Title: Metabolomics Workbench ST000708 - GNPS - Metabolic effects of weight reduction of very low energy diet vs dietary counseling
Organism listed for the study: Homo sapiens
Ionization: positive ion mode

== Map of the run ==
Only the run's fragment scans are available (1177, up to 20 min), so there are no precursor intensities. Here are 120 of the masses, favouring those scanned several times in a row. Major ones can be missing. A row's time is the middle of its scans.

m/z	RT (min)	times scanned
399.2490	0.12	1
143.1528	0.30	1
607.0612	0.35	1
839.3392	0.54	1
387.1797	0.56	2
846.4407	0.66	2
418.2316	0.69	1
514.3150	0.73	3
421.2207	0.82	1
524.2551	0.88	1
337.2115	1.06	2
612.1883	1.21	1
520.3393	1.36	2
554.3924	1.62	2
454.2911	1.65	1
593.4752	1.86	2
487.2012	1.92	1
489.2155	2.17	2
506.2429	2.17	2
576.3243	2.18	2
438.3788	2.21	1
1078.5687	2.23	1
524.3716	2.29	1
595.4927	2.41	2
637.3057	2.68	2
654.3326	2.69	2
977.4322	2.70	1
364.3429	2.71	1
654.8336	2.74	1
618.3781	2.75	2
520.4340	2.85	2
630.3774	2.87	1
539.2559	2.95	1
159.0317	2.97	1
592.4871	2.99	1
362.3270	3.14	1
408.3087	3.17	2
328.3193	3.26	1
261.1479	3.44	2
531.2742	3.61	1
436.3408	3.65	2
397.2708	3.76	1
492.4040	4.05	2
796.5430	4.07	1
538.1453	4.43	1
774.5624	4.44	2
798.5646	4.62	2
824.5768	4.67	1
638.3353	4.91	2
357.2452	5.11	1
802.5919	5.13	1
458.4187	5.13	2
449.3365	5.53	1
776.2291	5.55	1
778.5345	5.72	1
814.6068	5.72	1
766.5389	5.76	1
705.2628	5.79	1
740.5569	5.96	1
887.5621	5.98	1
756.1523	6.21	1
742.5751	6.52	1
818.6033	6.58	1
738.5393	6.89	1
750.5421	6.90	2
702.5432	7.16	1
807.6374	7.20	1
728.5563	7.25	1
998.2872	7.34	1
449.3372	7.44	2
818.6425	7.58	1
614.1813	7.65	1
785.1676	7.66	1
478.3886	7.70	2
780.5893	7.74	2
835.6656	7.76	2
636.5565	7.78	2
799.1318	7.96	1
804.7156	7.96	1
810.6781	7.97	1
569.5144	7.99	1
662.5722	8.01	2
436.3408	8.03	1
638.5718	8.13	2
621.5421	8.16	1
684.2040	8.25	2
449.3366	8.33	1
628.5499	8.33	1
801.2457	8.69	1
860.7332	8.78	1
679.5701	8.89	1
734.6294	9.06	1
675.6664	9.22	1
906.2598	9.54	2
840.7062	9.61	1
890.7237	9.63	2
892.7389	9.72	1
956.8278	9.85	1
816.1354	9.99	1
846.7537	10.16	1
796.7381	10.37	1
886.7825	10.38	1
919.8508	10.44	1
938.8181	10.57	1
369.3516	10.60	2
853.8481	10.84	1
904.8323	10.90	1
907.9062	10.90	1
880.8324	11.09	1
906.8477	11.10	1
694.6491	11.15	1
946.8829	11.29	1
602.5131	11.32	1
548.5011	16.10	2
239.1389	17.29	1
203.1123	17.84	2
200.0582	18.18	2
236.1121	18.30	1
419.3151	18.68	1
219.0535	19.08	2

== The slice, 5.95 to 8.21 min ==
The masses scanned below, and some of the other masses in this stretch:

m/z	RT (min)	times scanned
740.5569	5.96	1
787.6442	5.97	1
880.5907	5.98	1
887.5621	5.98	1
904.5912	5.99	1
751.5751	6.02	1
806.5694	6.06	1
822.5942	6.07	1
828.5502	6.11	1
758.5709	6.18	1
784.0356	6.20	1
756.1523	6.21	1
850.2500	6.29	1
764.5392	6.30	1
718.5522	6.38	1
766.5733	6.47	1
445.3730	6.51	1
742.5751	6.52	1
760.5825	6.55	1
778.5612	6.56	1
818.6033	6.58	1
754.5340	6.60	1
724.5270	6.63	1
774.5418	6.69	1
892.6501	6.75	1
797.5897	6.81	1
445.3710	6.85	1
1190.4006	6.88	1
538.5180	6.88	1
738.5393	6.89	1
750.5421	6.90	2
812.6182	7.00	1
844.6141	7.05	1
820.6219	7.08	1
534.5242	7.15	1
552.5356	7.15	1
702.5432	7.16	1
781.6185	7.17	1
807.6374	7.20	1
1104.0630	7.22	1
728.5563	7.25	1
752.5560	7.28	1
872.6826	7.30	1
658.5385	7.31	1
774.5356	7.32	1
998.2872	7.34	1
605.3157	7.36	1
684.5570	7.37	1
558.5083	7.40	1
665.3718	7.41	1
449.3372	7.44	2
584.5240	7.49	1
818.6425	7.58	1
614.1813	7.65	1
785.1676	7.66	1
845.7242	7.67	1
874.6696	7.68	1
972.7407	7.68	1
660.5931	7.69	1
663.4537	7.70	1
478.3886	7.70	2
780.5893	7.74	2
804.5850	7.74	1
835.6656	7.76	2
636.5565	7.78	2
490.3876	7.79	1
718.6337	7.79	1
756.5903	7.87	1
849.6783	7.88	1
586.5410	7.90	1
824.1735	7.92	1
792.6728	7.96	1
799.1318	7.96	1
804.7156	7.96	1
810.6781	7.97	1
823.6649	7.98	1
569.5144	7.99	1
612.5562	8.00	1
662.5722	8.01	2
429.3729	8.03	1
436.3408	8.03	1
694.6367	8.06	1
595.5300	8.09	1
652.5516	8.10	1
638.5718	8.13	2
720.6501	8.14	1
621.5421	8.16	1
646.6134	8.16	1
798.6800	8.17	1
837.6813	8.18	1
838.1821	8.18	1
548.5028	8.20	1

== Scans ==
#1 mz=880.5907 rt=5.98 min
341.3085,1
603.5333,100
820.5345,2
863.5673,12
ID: Likely formula C45H83O13P ([M+NH4]+, ion C45H87NO13P+). Class: Glycerophospholipids.
Peak assignments:
  603.5333 = C39H71O4+
  863.5673 = C45H84O13P+ (loss of NH3)

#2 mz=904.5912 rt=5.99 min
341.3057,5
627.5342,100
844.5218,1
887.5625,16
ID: Likely formula C47H83O13P ([M+NH4]+, ion C47H87NO13P+).
Peak assignments:
  341.3057 = C21H41O3+
  627.5342 = C41H71O4+
  887.5625 = C47H84O13P+ (loss of NH3)

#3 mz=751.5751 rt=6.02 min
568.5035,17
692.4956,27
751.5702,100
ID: [M+Na]+ of SM 36:2;O2, C41H81N2O6P.
Peak assignments:
  692.4956 = C38H72NNaO6P+ (loss of C3H9N)
  751.5702 = C41H81N2NaO6P+ precursor

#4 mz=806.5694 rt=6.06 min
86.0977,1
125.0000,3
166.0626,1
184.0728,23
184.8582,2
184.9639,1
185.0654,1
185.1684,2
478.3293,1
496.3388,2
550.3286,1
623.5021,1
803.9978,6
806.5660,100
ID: PC 38:6, C46H80NO8P, [M+H]+; phosphatidylcholine by its class-specific fragments.
Peak assignments:
  125.0000 = C2H6O4P+
  184.0728 = C5H15NO4P+
  550.3286 = C30H49NO6P+
  806.5660 = C46H81NO8P+ precursor

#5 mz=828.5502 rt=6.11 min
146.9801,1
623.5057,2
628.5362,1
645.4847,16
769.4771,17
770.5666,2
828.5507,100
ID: Appears at about the same time as scan 4, and the two masses fit one molecule, C46H80NO8P, as [M+H]+ there and [M+Na]+ here. That would make the ion C46H80NNaO8P+.
Peak assignments:
  769.4771 = C43H71NaO8P+ (loss of C3H9N)
  828.5507 = C46H80NNaO8P+ precursor

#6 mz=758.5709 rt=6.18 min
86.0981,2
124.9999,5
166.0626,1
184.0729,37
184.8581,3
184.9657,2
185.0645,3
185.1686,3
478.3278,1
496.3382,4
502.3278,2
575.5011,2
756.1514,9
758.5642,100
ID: [M+H]+ of PC 34:2, C42H80NO8P (rule-based lipid annotation).
Peak assignments:
  124.9999 = C2H6O4P+
  184.0729 = C5H15NO4P+
  496.3382 = C24H51NO7P+
  502.3278 = C26H49NO6P+
  575.5011 = C37H67O4+
  758.5642 = C42H81NO8P+ precursor

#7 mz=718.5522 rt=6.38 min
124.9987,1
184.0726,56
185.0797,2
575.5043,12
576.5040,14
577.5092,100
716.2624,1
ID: Ranked ion formulas (unconfirmed): C43H77NO5P+, score 0.18.

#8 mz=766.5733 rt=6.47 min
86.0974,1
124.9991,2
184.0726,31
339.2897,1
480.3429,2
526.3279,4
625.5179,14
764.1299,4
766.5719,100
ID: [M+H]+ of PC O-36:5, C44H80NO7P (rule-based lipid annotation).
Peak assignments:
  124.9991 = C2H6O4P+
  184.0726 = C5H15NO4P+
  339.2897 = C21H39O3+
  480.3429 = C24H51NO6P+
  526.3279 = C28H49NO6P+
  766.5719 = C44H81NO7P+ precursor

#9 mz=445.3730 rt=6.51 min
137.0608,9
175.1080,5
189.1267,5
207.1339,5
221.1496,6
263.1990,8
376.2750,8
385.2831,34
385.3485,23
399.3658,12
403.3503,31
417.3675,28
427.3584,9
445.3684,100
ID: Precursor loses CH2O2 to 399.3658. Low-mass fragments fit 137.0608 C8H9O2+.

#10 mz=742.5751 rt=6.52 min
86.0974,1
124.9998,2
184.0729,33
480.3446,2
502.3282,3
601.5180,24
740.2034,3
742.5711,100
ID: [M+H]+ of PC O-34:3, C42H80NO7P (rule-based lipid annotation). Sum composition; the individual chains are not resolved.
Peak assignments:
  124.9998 = C2H6O4P+
  184.0729 = C5H15NO4P+
  480.3446 = C24H51NO6P+
  502.3282 = C26H49NO6P+
  601.5180 = C39H69O4+
  742.5711 = C42H81NO7P+ precursor

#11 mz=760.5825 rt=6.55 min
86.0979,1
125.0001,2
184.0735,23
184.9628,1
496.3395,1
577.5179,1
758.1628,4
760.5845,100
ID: Lipid: PC 34:1 (C42H82NO8P, [M+H]+).
Peak assignments:
  125.0001 = C2H6O4P+
  184.0735 = C5H15NO4P+
  496.3395 = C24H51NO7P+
  760.5845 = C42H83NO8P+ precursor

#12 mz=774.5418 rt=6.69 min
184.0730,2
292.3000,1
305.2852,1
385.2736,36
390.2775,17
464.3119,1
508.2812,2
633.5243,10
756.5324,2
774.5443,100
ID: Likely formula C45H76NO7P ([M+H]+, ion C45H77NO7P+).
Peak assignments:
  184.0730 = C5H15NO4P+
  508.2812 = C27H43NO6P+
  633.5243 = C43H69O3+
  756.5324 = C45H75NO6P+ (loss of H2O)
  774.5443 = C45H77NO7P+ precursor

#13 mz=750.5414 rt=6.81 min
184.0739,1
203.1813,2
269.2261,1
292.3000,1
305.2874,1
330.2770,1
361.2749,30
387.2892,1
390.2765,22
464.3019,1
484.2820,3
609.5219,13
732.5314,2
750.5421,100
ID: Likely formula C43H76NO7P ([M+H]+, ion C43H77NO7P+).
Peak assignments:
  184.0739 = C5H15NO4P+
  361.2749 = C23H37O3+
  484.2820 = C25H43NO6P+
  732.5314 = C43H75NO6P+ (loss of H2O)
  750.5421 = C43H77NO7P+ precursor

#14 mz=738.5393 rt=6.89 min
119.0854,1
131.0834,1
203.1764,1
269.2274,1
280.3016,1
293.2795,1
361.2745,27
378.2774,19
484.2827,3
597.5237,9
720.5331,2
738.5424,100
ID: Likely formula C42H76NO7P ([M+H]+, ion C42H77NO7P+).
Peak assignments:
  269.2274 = C20H29+
  280.3016 = C19H38N+
  361.2745 = C23H37O3+
  484.2827 = C25H43NO6P+
  597.5237 = C40H69O3+
  720.5331 = C42H75NO6P+ (loss of H2O)
  738.5424 = C42H77NO7P+ precursor

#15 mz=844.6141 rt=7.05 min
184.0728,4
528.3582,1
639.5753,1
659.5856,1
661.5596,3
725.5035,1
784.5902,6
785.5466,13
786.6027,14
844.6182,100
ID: Ion formula probably C48H88NNaO7P+.
Peak assignments:
  528.3582 = C30H52NNaO3P+
  661.5596 = C45H73O3+
  785.5466 = C45H79NaO7P+ (loss of C3H9N)
  844.6182 = C48H88NNaO7P+ precursor

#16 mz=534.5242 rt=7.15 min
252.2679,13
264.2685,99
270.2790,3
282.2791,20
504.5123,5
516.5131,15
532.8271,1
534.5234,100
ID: Ion formula C35H68NO2+; adduct and structure open.
Peak assignments:
  252.2679 = C17H34N+
  264.2685 = C18H34N+
  282.2791 = C18H36NO+
  504.5123 = C34H66NO+ (loss of CH2O)
  516.5131 = C35H66NO+ (loss of H2O)
  534.5234 = C35H68NO2+ precursor

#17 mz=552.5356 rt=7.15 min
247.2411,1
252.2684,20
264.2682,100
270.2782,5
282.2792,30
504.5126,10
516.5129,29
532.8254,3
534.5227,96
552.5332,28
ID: [M+H]+ of Cer 18:1;O2/17:0, C35H69NO3 (rule-based lipid annotation). Double-bond positions are not determined.
Peak assignments:
  252.2684 = C17H34N+
  264.2682 = C18H34N+
  270.2782 = C17H36NO+
  282.2792 = C18H36NO+
  504.5126 = C34H66NO+ (loss of CH4O2)
  516.5129 = C35H66NO+ (loss of 2 H2O)
  534.5227 = C35H68NO2+ (loss of H2O)
  552.5332 = C35H70NO3+ precursor

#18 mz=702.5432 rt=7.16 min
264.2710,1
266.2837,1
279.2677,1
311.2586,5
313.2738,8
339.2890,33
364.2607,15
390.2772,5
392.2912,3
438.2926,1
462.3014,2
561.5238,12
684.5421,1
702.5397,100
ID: Likely formula C39H76NO7P ([M+H]+, ion C39H77NO7P+).
Peak assignments:
  311.2586 = C19H35O3+
  313.2738 = C19H37O3+
  339.2890 = C21H39O3+
  364.2607 = C18H39NO4P+
  390.2772 = C20H41NO4P+
  392.2912 = C20H43NO4P+
  462.3014 = C23H45NO6P+
  561.5238 = C37H69O3+
  702.5397 = C39H77NO7P+ precursor

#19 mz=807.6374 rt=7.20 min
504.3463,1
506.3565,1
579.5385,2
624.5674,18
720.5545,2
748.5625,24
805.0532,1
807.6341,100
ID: [M+Na]+ of SM 40:2;O2, C45H89N2O6P.
Peak assignments:
  504.3463 = C26H51NO6P+
  748.5625 = C42H80NNaO6P+ (loss of C3H9N)
  807.6341 = C45H89N2NaO6P+ precursor

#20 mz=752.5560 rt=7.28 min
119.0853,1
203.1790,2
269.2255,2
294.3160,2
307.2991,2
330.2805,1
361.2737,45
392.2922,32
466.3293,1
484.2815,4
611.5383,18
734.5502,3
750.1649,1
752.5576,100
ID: [M+H]+ of PE O-38:5, C43H78NO7P.
Peak assignments:
  203.1790 = C15H23+
  294.3160 = C20H40N+
  307.2991 = C21H39O+
  361.2737 = C23H37O3+
  484.2815 = C25H43NO6P+
  611.5383 = C41H71O3+
  734.5502 = C43H77NO6P+ (loss of H2O)
  752.5576 = C43H79NO7P+ precursor

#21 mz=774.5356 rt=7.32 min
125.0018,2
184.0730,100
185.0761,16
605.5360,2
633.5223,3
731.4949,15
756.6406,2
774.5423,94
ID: Appears at about the same time as scan 20, and the two masses fit one molecule, C43H78NO7P, as [M+H]+ there and [M+Na]+ here. The ion is then C43H78NNaO7P+.
Peak assignments:
  731.4949 = C41H73NaO7P+ (loss of C2H5N)
  774.5423 = C43H78NNaO7P+ precursor

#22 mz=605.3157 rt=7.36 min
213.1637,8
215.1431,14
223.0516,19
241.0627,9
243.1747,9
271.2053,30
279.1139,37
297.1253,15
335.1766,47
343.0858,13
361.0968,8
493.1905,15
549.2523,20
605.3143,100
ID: Level 3: C33H50O6P2 | [M+H]+ | Bis (2,4-di-tert-butylphenyl) pentaerythritol diphosphite or isomer | C1OP(Oc2ccc(C(C)(C)C)cc2C(C)(C)C)OCC12COP(Oc1ccc(C(C)(C)C)cc1C(C)(C)C)OC2.
Peak assignments:
  213.1637 = C16H21+
  215.1431 = C15H19O+
  223.0516 = C11H12O3P+
  243.1747 = C17H23O+
  271.2053 = C19H27O+
  605.3143 = C33H51O6P2+ precursor

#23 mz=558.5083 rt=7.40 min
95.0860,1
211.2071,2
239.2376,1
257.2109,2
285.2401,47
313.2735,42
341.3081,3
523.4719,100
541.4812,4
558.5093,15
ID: Level 3: DG 14:0_16:0 | C33H64O5 | [M+NH4]+.
Peak assignments:
  313.2735 = C19H37O3+
  523.4719 = C33H63O4+ (loss of H2O + NH3)
  541.4812 = C33H65O5+ (loss of NH3)
  558.5093 = C33H68NO5+ precursor

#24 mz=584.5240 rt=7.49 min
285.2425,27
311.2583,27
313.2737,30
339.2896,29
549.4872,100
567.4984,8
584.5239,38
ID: DG 32:1, C35H66O5, [M+NH4]+; diacylglycerol by its class-specific fragments.
Peak assignments:
  285.2425 = C17H33O3+
  311.2583 = C19H35O3+
  313.2737 = C19H37O3+
  339.2896 = C21H39O3+
  549.4872 = C35H65O4+ (loss of H2O + NH3)
  567.4984 = C35H67O5+ (loss of NH3)
  584.5239 = C35H70NO5+ precursor

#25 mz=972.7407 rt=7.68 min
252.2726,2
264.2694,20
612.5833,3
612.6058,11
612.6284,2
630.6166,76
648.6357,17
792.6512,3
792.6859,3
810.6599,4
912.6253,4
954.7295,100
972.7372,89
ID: A weak lead: Hex2Cer 42:2;O2, C54H101NO13, [M+H]+.
Peak assignments:
  264.2694 = C18H34N+
  612.6058 = C42H78NO+
  630.6166 = C42H80NO2+
  954.7295 = C54H100NO12+ (loss of H2O)
  972.7372 = C54H102NO13+ precursor

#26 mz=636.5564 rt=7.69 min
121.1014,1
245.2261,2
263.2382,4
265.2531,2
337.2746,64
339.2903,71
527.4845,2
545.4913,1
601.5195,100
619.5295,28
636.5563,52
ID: The fragments point to diacylglycerol: DG 18:1_18:2, C39H70O5, [M+NH4]+. Chain lengths come from the fragments; sn-positions and double-bond positions are open.
Peak assignments:
  337.2746 = C21H37O3+
  339.2903 = C21H39O3+
  601.5195 = C39H69O4+ (loss of H2O + NH3)
  619.5295 = C39H71O5+ (loss of NH3)
  636.5563 = C39H74NO5+ precursor

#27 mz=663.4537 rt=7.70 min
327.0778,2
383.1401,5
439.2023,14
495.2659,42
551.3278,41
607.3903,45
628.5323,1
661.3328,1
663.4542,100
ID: C42H63O4P, seen as [M+H]+. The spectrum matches Tris(2,4-di-tert-butylphenyl)phosphate, c1cc(OP(=O)(Oc2ccc(C(C)(C)C)cc2C(C)(C)C)Oc2ccc(C(C)(C)C)cc2C(C)(C)C)c(C(C)(C)C)cc1C(C)(C)C (MSI level 2).
Peak assignments:
  383.1401 = C22H24O4P+
  439.2023 = C26H32O4P+
  495.2659 = C30H40O4P+
  551.3278 = C34H48O4P+
  607.3903 = C38H56O4P+ (loss of C4H8)
  663.4542 = C42H64O4P+ precursor

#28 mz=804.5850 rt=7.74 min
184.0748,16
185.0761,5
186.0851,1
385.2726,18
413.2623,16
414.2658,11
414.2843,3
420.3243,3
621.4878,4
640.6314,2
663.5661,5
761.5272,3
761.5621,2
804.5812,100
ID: Ion formula probably C45H84NNaO7P+. This ion alone may not settle the call.
Peak assignments:
  184.0748 = C12H10NO+
  663.5661 = C43H76NaO3+
  804.5812 = C45H84NNaO7P+ precursor

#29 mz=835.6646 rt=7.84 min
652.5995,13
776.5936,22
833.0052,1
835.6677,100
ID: [M+Na]+ of SM 42:2;O2, C47H93N2O6P.
Peak assignments:
  776.5936 = C44H84NNaO6P+ (loss of C3H9N)
  835.6677 = C47H93N2NaO6P+ precursor

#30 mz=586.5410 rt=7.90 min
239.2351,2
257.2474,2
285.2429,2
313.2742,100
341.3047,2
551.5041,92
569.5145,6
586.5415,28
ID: DG 16:0_16:0, C35H68O5, [M+NH4]+; diacylglycerol by its class-specific fragments. The spectrum gives chain length, not branching or attachment site.
Peak assignments:
  313.2742 = C19H37O3+
  551.5041 = C35H67O4+ (loss of H2O + NH3)
  569.5145 = C35H69O5+ (loss of NH3)
  586.5415 = C35H72NO5+ precursor

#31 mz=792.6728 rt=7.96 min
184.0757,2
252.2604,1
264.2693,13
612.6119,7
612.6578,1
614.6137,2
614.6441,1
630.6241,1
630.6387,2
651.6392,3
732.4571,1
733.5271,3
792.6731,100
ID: Probably HexCer 42:2;O2, C48H91NO8, as [M+H-H2O]+.
Peak assignments:
  184.0757 = C12H10NO+
  264.2693 = C18H34N+
  612.6119 = C42H78NO+
  651.6392 = C46H83O+
  792.6731 = C48H90NO7+ precursor

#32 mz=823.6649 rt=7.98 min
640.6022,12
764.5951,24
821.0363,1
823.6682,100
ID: Likely formula C46H93N2O6P ([M+Na]+, ion C46H93N2NaO6P+).
Peak assignments:
  764.5951 = C43H84NNaO6P+ (loss of C3H9N)
  823.6682 = C46H93N2NaO6P+ precursor

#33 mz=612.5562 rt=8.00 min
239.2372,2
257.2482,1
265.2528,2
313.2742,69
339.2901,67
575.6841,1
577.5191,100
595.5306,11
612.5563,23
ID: Level 3: DG 16:0_18:1 | C37H70O5 | [M+NH4]+.
Peak assignments:
  313.2742 = C19H37O3+
  339.2901 = C21H39O3+
  577.5191 = C37H69O4+ (loss of H2O + NH3)
  595.5306 = C37H71O5+ (loss of NH3)
  612.5563 = C37H74NO5+ precursor

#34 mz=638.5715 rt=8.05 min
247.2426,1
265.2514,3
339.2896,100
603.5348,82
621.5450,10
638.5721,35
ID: diacylglycerol; DG 18:1_18:1; C39H72O5; [M+NH4]+.
Peak assignments:
  339.2896 = C21H39O3+
  603.5348 = C39H71O4+ (loss of H2O + NH3)
  621.5450 = C39H73O5+ (loss of NH3)
  638.5721 = C39H76NO5+ precursor

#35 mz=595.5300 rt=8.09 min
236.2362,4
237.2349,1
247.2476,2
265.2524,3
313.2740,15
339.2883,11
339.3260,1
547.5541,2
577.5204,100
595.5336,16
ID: Likely formula C37H70O5 ([M+H]+, ion C37H71O5+).
Peak assignments:
  313.2740 = C19H37O3+
  339.2883 = C21H39O3+
  577.5204 = C37H69O4+ (loss of H2O)
  595.5336 = C37H71O5+ precursor

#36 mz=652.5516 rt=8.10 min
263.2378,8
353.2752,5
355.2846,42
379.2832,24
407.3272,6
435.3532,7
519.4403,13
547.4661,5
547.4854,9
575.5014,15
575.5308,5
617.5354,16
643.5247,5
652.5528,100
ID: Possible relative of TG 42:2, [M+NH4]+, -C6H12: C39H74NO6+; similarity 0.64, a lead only.

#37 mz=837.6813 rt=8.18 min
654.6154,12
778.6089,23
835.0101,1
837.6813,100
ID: [M+Na]+ of SM 42:1;O2, C47H95N2O6P.
Peak assignments:
  778.6089 = C44H86NNaO6P+ (loss of C3H9N)
  837.6813 = C47H95N2NaO6P+ precursor

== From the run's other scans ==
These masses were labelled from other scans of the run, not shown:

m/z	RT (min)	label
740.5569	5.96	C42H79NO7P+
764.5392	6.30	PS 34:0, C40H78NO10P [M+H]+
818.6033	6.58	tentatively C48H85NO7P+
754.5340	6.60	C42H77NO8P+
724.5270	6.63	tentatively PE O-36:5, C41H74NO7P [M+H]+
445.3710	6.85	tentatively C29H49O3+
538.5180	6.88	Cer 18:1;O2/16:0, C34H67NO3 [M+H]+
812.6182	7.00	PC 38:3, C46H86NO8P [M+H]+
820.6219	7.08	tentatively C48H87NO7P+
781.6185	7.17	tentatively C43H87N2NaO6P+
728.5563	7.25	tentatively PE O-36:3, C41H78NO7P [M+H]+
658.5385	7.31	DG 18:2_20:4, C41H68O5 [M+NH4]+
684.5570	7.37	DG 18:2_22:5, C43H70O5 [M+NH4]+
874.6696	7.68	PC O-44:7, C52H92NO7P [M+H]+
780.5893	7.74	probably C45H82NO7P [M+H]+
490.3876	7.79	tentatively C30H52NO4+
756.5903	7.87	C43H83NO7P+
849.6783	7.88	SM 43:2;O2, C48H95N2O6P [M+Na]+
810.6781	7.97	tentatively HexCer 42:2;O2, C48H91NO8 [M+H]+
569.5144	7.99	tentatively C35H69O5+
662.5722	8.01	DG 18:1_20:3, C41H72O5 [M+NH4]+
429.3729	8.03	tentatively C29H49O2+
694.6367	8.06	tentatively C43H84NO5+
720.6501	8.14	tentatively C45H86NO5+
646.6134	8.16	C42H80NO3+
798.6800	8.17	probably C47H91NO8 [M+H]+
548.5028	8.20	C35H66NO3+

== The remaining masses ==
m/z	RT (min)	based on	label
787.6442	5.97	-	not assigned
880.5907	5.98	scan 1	probably C45H83O13P [M+NH4]+
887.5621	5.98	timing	probably [M+H]+ of the molecule that gives 904.5912 (C47H83O13P)
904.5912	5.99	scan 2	probably C47H83O13P [M+NH4]+
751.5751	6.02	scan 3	SM 36:2;O2, C41H81N2O6P [M+Na]+
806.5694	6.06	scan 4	PC 38:6, C46H80NO8P [M+H]+
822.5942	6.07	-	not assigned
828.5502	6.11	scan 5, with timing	probably [M+Na]+ of the molecule that gives 806.5694 (PC 38:6)
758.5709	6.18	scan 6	PC 34:2, C42H80NO8P [M+H]+
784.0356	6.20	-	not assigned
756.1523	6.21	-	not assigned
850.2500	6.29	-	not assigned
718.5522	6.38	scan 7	not assigned
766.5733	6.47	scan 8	PC O-36:5, C44H80NO7P [M+H]+
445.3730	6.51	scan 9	not assigned
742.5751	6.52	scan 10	PC O-34:3, C42H80NO7P [M+H]+
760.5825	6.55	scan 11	PC 34:1, C42H82NO8P [M+H]+
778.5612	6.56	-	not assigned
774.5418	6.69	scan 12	probably C45H76NO7P [M+H]+
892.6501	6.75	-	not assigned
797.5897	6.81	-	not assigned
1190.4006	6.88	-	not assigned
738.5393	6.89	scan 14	probably C42H76NO7P [M+H]+
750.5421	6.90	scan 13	probably C43H76NO7P [M+H]+
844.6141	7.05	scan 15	tentatively C48H88NNaO7P+
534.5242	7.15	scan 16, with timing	probably [M+H-H2O]+ of the molecule that gives 552.5356 (Cer 18:1;O2/17:0)
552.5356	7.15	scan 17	Cer 18:1;O2/17:0, C35H69NO3 [M+H]+
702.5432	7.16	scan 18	probably C39H76NO7P [M+H]+
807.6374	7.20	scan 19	SM 40:2;O2, C45H89N2O6P [M+Na]+
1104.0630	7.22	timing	probably [2M+H]+ of the molecule that gives 552.5356 (Cer 18:1;O2/17:0)
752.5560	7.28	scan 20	PE O-38:5, C43H78NO7P [M+H]+
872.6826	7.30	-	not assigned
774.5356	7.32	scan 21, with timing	probably [M+Na]+ of the molecule that gives 752.5560 (PE O-38:5)
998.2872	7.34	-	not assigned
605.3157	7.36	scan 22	tentatively Bis (2,4-di-tert-butylphenyl) pentaerythritol diphosphite or an isomer, C33H50O6P2 [M+H]+, usually a lab contaminant
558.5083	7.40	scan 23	DG 14:0_16:0, C33H64O5 [M+NH4]+
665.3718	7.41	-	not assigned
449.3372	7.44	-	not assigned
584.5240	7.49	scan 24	DG 32:1, C35H66O5 [M+NH4]+
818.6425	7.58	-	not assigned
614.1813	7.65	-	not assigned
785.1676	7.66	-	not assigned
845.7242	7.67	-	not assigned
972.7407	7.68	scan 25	tentatively Hex2Cer 42:2;O2, C54H101NO13 [M+H]+
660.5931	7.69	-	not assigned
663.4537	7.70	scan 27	putatively Tris(2,4-di-tert-butylphenyl)phosphate, C42H63O4P [M+H]+, usually a lab contaminant
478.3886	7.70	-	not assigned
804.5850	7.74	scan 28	tentatively C45H84NNaO7P+
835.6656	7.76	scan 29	SM 42:2;O2, C47H93N2O6P [M+Na]+
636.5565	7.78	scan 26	DG 18:1_18:2, C39H70O5 [M+NH4]+
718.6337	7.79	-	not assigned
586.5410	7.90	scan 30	DG 16:0_16:0, C35H68O5 [M+NH4]+
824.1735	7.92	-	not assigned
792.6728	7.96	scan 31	likely HexCer 42:2;O2, C48H91NO8 [M+H-H2O]+
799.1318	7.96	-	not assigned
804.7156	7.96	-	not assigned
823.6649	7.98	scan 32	probably C46H93N2O6P [M+Na]+
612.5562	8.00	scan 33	DG 16:0_18:1, C37H70O5 [M+NH4]+
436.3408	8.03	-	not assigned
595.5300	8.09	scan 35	probably C37H70O5 [M+H]+
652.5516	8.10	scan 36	not assigned
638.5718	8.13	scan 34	DG 18:1_18:1, C39H72O5 [M+NH4]+
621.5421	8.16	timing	probably [M+H]+ of the molecule that gives 638.5718 (DG 18:1_18:1)
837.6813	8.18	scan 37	SM 42:1;O2, C47H95N2O6P [M+Na]+
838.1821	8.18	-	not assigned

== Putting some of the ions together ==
- At 5.99 min, 2 masses probably come from one molecule, C47H83O13P: 904.5912 [M+NH4]+ and 887.5621 [M+H]+.
- At 6.06 min, 2 masses probably come from one molecule, PC 38:6 (C46H80NO8P): 806.5694 [M+H]+ and 828.5502 [M+Na]+.
- At 7.15 min, 3 masses probably come from one molecule, Cer 18:1;O2/17:0 (C35H69NO3): 552.5356 [M+H]+, 534.5242 [M+H-H2O]+ and 1104.0630 [2M+H]+.
- At 7.28 min, 2 masses probably come from one molecule, PE O-38:5 (C43H78NO7P): 752.5560 [M+H]+ and 774.5356 [M+Na]+.
- At 8.13 min, 2 masses probably come from one molecule, DG 18:1_18:1 (C39H72O5): 638.5718 [M+NH4]+ and 621.5421 [M+H]+.